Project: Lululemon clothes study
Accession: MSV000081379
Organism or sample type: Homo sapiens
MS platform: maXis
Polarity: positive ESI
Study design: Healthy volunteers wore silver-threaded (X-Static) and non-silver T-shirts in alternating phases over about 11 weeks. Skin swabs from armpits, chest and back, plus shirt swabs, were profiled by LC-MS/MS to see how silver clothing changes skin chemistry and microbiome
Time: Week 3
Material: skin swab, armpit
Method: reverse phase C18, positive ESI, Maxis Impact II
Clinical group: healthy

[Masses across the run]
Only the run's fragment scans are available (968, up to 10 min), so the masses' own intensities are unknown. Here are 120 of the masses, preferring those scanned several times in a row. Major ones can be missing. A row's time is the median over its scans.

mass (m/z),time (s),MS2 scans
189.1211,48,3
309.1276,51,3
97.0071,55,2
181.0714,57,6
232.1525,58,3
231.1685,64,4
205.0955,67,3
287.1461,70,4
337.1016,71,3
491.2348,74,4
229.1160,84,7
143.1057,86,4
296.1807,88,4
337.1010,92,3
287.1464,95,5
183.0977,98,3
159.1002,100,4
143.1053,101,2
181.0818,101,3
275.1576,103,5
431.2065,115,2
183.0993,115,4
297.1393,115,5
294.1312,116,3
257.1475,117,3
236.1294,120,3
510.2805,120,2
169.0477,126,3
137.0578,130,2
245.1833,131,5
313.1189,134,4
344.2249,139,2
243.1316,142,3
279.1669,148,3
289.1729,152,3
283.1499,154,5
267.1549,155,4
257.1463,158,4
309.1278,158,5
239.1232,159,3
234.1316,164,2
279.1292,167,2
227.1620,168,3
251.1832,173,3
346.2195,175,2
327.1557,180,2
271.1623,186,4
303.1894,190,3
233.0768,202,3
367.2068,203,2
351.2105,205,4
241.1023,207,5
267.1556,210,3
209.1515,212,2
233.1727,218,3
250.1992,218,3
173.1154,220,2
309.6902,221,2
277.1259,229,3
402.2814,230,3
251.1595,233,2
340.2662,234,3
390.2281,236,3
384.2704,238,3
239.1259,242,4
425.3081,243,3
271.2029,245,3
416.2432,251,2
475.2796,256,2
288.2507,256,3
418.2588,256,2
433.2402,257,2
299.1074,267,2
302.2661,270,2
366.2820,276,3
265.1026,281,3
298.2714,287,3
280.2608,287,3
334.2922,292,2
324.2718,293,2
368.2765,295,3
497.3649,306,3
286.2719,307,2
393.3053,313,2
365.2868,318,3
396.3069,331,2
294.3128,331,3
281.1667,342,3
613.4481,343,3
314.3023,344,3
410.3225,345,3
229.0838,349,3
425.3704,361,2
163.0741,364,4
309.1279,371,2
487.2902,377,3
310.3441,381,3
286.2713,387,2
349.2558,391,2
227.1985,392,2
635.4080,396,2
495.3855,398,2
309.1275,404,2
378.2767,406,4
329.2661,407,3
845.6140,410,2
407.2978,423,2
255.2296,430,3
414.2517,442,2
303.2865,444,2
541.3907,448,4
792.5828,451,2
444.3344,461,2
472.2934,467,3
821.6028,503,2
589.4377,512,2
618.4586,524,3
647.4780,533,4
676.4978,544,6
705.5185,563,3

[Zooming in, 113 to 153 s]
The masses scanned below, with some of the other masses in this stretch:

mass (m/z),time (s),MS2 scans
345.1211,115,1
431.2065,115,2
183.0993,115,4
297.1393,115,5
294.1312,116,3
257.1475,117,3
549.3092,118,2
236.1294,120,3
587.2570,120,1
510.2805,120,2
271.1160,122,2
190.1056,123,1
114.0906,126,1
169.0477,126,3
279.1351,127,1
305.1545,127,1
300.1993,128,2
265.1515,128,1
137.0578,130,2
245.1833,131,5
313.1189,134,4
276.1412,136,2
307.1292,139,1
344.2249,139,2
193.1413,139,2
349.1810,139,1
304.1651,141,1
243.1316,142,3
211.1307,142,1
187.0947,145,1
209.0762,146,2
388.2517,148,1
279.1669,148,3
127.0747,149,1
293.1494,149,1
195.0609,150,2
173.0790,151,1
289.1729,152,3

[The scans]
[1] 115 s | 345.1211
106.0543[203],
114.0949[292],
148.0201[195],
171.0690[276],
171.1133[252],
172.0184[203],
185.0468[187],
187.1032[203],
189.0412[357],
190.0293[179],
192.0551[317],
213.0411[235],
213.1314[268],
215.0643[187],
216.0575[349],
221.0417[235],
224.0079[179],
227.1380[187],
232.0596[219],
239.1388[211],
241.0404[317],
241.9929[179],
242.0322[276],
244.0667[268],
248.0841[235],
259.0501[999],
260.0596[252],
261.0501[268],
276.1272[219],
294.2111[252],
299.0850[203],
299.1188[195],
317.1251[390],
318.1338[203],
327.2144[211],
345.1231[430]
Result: Mass differences fit CO to 317.1251, CH2O2 to 299.1188.

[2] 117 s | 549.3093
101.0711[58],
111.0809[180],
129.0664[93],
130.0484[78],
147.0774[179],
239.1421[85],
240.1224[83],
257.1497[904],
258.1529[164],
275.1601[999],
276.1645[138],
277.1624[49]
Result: The ion is C24H45N4O10+. (p = 0.96).
Peak formulas, by exact mass: 275.1601: C12H23N2O5+; 257.1497: C12H21N2O4+; 240.1224: C12H18NO4+; 239.1421: C17H19O+; 147.0774: C5H11N2O3+; 129.0664: C5H9N2O2+; 111.0809: C7H11O+; 101.0711: C4H9N2O+

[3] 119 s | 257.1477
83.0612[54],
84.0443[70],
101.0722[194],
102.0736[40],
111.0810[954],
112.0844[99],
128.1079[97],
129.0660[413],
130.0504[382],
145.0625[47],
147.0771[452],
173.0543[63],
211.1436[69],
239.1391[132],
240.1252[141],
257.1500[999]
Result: The ion is C12H21N2O4+. (p = 1.00).
Peak formulas, by exact mass: 257.1500: C12H21N2O4+ (precursor); 240.1252: C12H18NO4+ loss of NH3; 239.1391: C12H19N2O3+ loss of H2O; 211.1436: C11H19N2O2+ loss of CH2O2; 173.0543: C6H9N2O4+ loss of C6H12; 147.0771: C5H11N2O3+; 145.0625: C5H9N2O3+; 130.0504: C5H8NO3+; 129.0660: C5H9N2O2+; 128.1079: C7H14NO+; 111.0810: C7H11O+; 101.0722: C4H9N2O+; 84.0443: C4H6NO+; 83.0612: C4H7N2+

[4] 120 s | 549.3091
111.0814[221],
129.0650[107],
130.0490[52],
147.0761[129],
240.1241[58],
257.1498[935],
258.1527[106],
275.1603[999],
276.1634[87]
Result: The ion is C24H45N4O10+. (p = 0.96).
Peak formulas, by exact mass: 275.1603: C12H23N2O5+; 257.1498: C12H21N2O4+; 240.1241: C12H18NO4+; 147.0761: C5H11N2O3+; 130.0490: C5H8NO3+; 129.0650: C5H9N2O2+; 111.0814: C7H11O+

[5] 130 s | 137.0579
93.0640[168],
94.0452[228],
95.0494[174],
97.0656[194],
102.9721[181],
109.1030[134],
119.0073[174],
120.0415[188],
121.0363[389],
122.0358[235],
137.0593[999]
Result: Tentative composition C8H9O2+. A better scan would help confirm this.

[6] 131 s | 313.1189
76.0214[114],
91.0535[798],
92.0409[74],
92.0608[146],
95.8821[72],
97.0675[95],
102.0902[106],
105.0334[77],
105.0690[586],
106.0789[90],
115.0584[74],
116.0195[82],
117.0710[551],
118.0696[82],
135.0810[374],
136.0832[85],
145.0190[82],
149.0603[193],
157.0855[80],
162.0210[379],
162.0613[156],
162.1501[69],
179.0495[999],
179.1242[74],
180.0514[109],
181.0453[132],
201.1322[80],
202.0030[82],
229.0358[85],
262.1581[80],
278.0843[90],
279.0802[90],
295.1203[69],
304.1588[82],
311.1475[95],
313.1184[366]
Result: C14H21N2O4S+; most likely C14H20N2O4S as [M+H]+. No structure assigned. (p = 0.95).
Peak formulas, by exact mass: 313.1184: C14H21N2O4S+ (precursor); 279.0802: C13H15N2O3S+; 278.0843: C14H16NO3S+ loss of H2O + NH3; 201.1322: C11H21OS+; 181.0453: C8H9N2OS+; 162.0210: C5H8NO3S+; 157.0855: C8H13O3+; 149.0603: C9H9O2+; 135.0810: C9H11O+; 118.0696: C5H12NS+; 117.0710: C9H9+; 115.0584: C6H11S+; 105.0690: C8H9+; 105.0334: C7H5O+; 102.0902: C5H12NO+; 91.0535: C7H7+; 76.0214: C2H6NS+

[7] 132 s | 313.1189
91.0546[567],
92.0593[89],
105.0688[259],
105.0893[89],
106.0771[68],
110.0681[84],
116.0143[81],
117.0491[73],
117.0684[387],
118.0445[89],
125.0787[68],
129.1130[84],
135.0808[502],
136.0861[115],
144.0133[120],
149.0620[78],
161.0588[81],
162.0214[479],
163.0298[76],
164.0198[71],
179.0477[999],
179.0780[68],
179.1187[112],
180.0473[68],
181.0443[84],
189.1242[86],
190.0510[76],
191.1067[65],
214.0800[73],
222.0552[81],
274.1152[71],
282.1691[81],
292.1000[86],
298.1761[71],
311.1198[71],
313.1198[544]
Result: C14H21N2O4S+; most likely C14H20N2O4S as [M+H]+. No structure assigned. (p = 0.94). Class: Carboxylic acids and derivatives.
Peak formulas, by exact mass: 313.1198: C14H21N2O4S+ (precursor); 191.1067: C12H15O2+; 190.0510: C10H8NO3+; 189.1242: C8H17N2O3+; 181.0443: C8H9N2OS+; 180.0473: C9H10NOS+; 179.1187: C10H15N2O+; 162.0214: C5H8NO3S+; 161.0588: C10H9O2+; 149.0620: C6H13O2S+; 144.0133: C5H6NO2S+; 135.0808: C9H11O+; 117.0684: C9H9+; 117.0491: C4H9N2S+; 105.0893: C5H13O2+; 105.0688: C8H9+; 91.0546: C7H7+

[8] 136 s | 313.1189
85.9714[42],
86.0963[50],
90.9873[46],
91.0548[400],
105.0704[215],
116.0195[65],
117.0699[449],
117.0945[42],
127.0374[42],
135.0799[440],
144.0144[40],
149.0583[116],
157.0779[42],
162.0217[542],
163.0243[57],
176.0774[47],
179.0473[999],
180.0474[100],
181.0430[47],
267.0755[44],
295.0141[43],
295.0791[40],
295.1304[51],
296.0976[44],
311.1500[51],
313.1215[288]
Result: C14H21N2O4S+; most likely C14H20N2O4S as [M+H]+. No structure assigned. (p = 0.96).
Peak formulas, by exact mass: 313.1215: C14H21N2O4S+ (precursor); 296.0976: C14H18NO4S+ loss of NH3; 181.0430: C8H9N2OS+; 180.0474: C9H10NOS+; 162.0217: C5H8NO3S+; 149.0583: C9H9O2+; 135.0799: C9H11O+; 127.0374: C6H7O3+; 117.0699: C9H9+; 105.0704: C8H9+; 91.0548: C7H7+; 86.0963: C5H12N+; 85.9714: C2NOS+

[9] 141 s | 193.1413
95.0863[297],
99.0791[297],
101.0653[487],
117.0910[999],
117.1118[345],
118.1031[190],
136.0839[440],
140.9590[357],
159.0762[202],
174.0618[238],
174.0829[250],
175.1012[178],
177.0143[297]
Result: Low-mass fragments fit 117.1118 C4H13N4+.

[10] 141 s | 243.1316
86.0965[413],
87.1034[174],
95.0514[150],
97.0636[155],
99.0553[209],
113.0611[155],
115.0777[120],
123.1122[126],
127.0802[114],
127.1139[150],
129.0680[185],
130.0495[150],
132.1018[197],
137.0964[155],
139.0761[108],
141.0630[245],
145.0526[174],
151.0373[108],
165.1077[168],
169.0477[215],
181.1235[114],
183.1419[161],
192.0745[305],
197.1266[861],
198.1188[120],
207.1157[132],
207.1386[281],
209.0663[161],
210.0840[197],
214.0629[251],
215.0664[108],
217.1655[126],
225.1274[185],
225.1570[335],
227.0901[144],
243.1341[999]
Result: The ion is C11H19N2O4+. A better scan would help confirm this.

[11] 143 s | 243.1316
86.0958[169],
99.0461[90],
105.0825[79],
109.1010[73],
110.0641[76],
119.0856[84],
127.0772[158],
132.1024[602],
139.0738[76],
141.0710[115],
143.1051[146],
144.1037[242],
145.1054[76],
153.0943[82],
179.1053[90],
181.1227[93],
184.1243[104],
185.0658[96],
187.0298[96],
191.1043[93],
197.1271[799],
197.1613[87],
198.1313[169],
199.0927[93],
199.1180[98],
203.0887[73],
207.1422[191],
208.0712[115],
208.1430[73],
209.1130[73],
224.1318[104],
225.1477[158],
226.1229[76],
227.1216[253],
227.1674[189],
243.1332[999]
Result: C11H19N2O4+; most likely C11H18N2O4 as [M+H]+. No structure assigned. (p = 0.85). Class: Carboxylic acids and derivatives. A better scan would help confirm this.
Chance of each structure for C11H18N2O4 [M+H]+: Pyroglutamylleucine, CC(C)CC(NC(=O)C1CCC(=O)N1)C(=O)O 33%; PyroglutamylIsoleucine, CCC(C)C(NC(=O)C1CCC(=O)N1)C(=O)O 8%; other 59%
Peak formulas, by exact mass: 243.1332: C11H19N2O4+ (precursor); 197.1271: C10H17N2O2+ loss of CH2O2; 191.1043: C7H15N2O4+ loss of C4H4; 144.1037: C7H14NO2+ loss of C4H5NO2; 143.1051: C8H15O2+; 139.0738: C8H11O2+; 132.1024: C6H14NO2+; 127.0772: C7H11O2+; 119.0856: C9H11+; 109.1010: C8H13+; 86.0958: C5H12N+

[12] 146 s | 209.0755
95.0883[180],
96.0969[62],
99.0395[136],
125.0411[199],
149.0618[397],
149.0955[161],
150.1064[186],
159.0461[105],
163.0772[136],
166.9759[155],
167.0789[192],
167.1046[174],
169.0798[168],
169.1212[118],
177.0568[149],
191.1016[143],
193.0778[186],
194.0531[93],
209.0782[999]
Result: Tentative composition C9H14NaO4+. A better scan would help confirm this. Some main peaks are unassigned, so the spectrum may be mixed.

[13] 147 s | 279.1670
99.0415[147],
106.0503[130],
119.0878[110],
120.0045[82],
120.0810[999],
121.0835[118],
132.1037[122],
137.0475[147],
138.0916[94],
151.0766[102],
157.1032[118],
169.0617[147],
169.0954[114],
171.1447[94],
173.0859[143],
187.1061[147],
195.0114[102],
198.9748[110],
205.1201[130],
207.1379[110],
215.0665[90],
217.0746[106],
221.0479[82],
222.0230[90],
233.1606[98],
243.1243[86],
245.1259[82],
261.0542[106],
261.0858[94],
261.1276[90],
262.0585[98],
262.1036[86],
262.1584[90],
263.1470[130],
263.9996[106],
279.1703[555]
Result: Tentative formulas, best first: C15H23N2O3+, score 0.55. If right, neutral C15H22N2O3, [M+H]+. If C15H23N2O3+: assigned product ions: 245.1259 C14H17N2O2+, 207.1379 C13H19O2+, 205.1201 C13H17O2+, 187.1061 C8H15N2O3+, 169.0954 C8H13N2O2+, 169.0617 C7H9N2O3+, 157.1032 C12H13+, 151.0766 C9H11O2+, 138.0916 C8H12NO+, 132.1037 C6H14NO2+, 120.0810 C8H10N+, 106.0503 C3H8NO3+.

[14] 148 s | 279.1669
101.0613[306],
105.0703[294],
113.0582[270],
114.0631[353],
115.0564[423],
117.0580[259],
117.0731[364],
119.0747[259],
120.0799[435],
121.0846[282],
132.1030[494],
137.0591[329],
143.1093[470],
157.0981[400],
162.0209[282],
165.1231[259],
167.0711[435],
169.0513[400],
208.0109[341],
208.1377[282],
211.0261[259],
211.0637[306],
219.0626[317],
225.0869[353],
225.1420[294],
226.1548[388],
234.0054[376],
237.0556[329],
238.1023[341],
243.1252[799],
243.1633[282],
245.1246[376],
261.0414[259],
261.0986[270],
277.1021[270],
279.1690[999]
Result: Tentative composition C15H23N2O3+. A better scan would help confirm this.

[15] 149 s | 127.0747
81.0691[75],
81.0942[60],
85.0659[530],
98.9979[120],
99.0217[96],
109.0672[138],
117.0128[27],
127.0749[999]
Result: The ion is C7H11O2+. A better scan would help confirm this. (p = 0.98).
Chance of each structure for C7H10O2 [M+H]+: 3-methylhex-3-ene-2,5-dione, CC(=O)C=C(C)C(C)=O 8%; hept-3-ene-2,6-dione, CC(=O)C=CCC(C)=O 3%; other 89%
Peak formulas, by exact mass: 127.0749: C7H11O2+ (precursor); 85.0659: C5H9O+ loss of C2H2O; 81.0691: C6H9+ loss of CH2O2

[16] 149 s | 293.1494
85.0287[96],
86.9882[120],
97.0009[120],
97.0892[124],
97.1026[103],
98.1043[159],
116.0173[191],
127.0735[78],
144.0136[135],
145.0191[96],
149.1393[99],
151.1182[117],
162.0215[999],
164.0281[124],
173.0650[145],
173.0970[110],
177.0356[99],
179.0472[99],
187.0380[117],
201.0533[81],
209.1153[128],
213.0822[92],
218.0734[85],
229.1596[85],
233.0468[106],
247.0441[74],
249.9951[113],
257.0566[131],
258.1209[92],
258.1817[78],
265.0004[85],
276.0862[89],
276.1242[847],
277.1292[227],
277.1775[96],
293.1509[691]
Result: Mass differences fit NH3 to 276.1242. Low-mass fragments fit 149.1393 C5H17N4O+, 97.1026 C7H13+. Tentative formulas, best first: C12H25N2O4S+, score 0.21.

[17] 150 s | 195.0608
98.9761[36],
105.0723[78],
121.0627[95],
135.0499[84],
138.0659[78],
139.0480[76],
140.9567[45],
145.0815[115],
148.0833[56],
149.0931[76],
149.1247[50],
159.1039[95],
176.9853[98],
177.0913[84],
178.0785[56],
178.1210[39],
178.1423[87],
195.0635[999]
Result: Tentative composition C8H12NaO4+. This ion alone may not settle the call.

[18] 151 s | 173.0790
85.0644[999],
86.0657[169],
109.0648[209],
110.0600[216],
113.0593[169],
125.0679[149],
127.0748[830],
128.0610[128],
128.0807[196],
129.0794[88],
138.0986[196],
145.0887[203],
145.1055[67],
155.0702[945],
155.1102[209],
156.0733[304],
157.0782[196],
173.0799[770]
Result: Tentative composition C8H13O4+. (p = 0.61).
Peak formulas, by exact mass: 173.0799: C8H13O4+ (precursor); 155.0702: C8H11O3+ loss of H2O; 127.0748: C7H11O2+ loss of CH2O2; 113.0593: C6H9O2+ loss of C2H4O2; 109.0648: C7H9O+ loss of CH2O2 + H2O; 85.0644: C5H9O+ loss of C3H4O3

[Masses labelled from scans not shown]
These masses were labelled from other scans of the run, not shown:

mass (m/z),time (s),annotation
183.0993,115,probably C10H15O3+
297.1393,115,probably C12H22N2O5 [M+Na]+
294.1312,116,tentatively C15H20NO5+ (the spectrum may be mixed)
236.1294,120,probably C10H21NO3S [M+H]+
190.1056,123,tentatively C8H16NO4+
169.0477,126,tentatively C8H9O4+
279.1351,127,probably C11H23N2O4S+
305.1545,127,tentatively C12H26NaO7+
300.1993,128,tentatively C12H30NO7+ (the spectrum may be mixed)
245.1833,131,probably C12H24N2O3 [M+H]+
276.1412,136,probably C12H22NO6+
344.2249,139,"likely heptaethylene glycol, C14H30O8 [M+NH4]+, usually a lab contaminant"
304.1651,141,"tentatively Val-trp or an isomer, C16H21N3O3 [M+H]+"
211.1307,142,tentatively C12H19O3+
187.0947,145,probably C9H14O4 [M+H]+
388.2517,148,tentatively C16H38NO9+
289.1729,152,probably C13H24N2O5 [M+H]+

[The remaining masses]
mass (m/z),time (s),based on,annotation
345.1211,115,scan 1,unknown
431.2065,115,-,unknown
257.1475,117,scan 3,C12H21N2O4+
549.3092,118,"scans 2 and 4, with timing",probably [2M+H]+ of the molecule that gives 297.1393 (C12H22N2O5)
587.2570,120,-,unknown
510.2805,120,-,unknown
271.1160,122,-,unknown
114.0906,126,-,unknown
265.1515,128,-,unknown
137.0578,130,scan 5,tentatively C8H9O2+
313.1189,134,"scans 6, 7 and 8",probably C14H20N2O4S [M+H]+
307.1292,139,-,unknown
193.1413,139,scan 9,unknown
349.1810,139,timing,"probably [M+Na]+ of the molecule that gives 344.2249 (likely heptaethylene glycol), usually a lab contaminant"
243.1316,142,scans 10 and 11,probably C11H18N2O4 [M+H]+
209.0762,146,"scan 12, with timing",probably [M+Na]+ of the molecule that gives 187.0947 (C9H14O4)
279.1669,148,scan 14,tentatively C15H23N2O3+
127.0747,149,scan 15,probably C7H11O2+
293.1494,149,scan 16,unknown
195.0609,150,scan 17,tentatively C8H12NaO4+
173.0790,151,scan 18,tentatively C8H13O4+

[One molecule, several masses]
- At 115 s, 2 masses probably come from one molecule, C12H22N2O5: 297.1393 [M+Na]+ and 549.3092 [2M+H]+.
- At 139 s, 2 masses probably come from one molecule, likely heptaethylene glycol (C14H30O8), usually a lab contaminant: 344.2249 [M+NH4]+ and 349.1810 [M+Na]+.
- At 145 s, 2 masses probably come from one molecule, C9H14O4: 187.0947 [M+H]+ and 209.0762 [M+Na]+.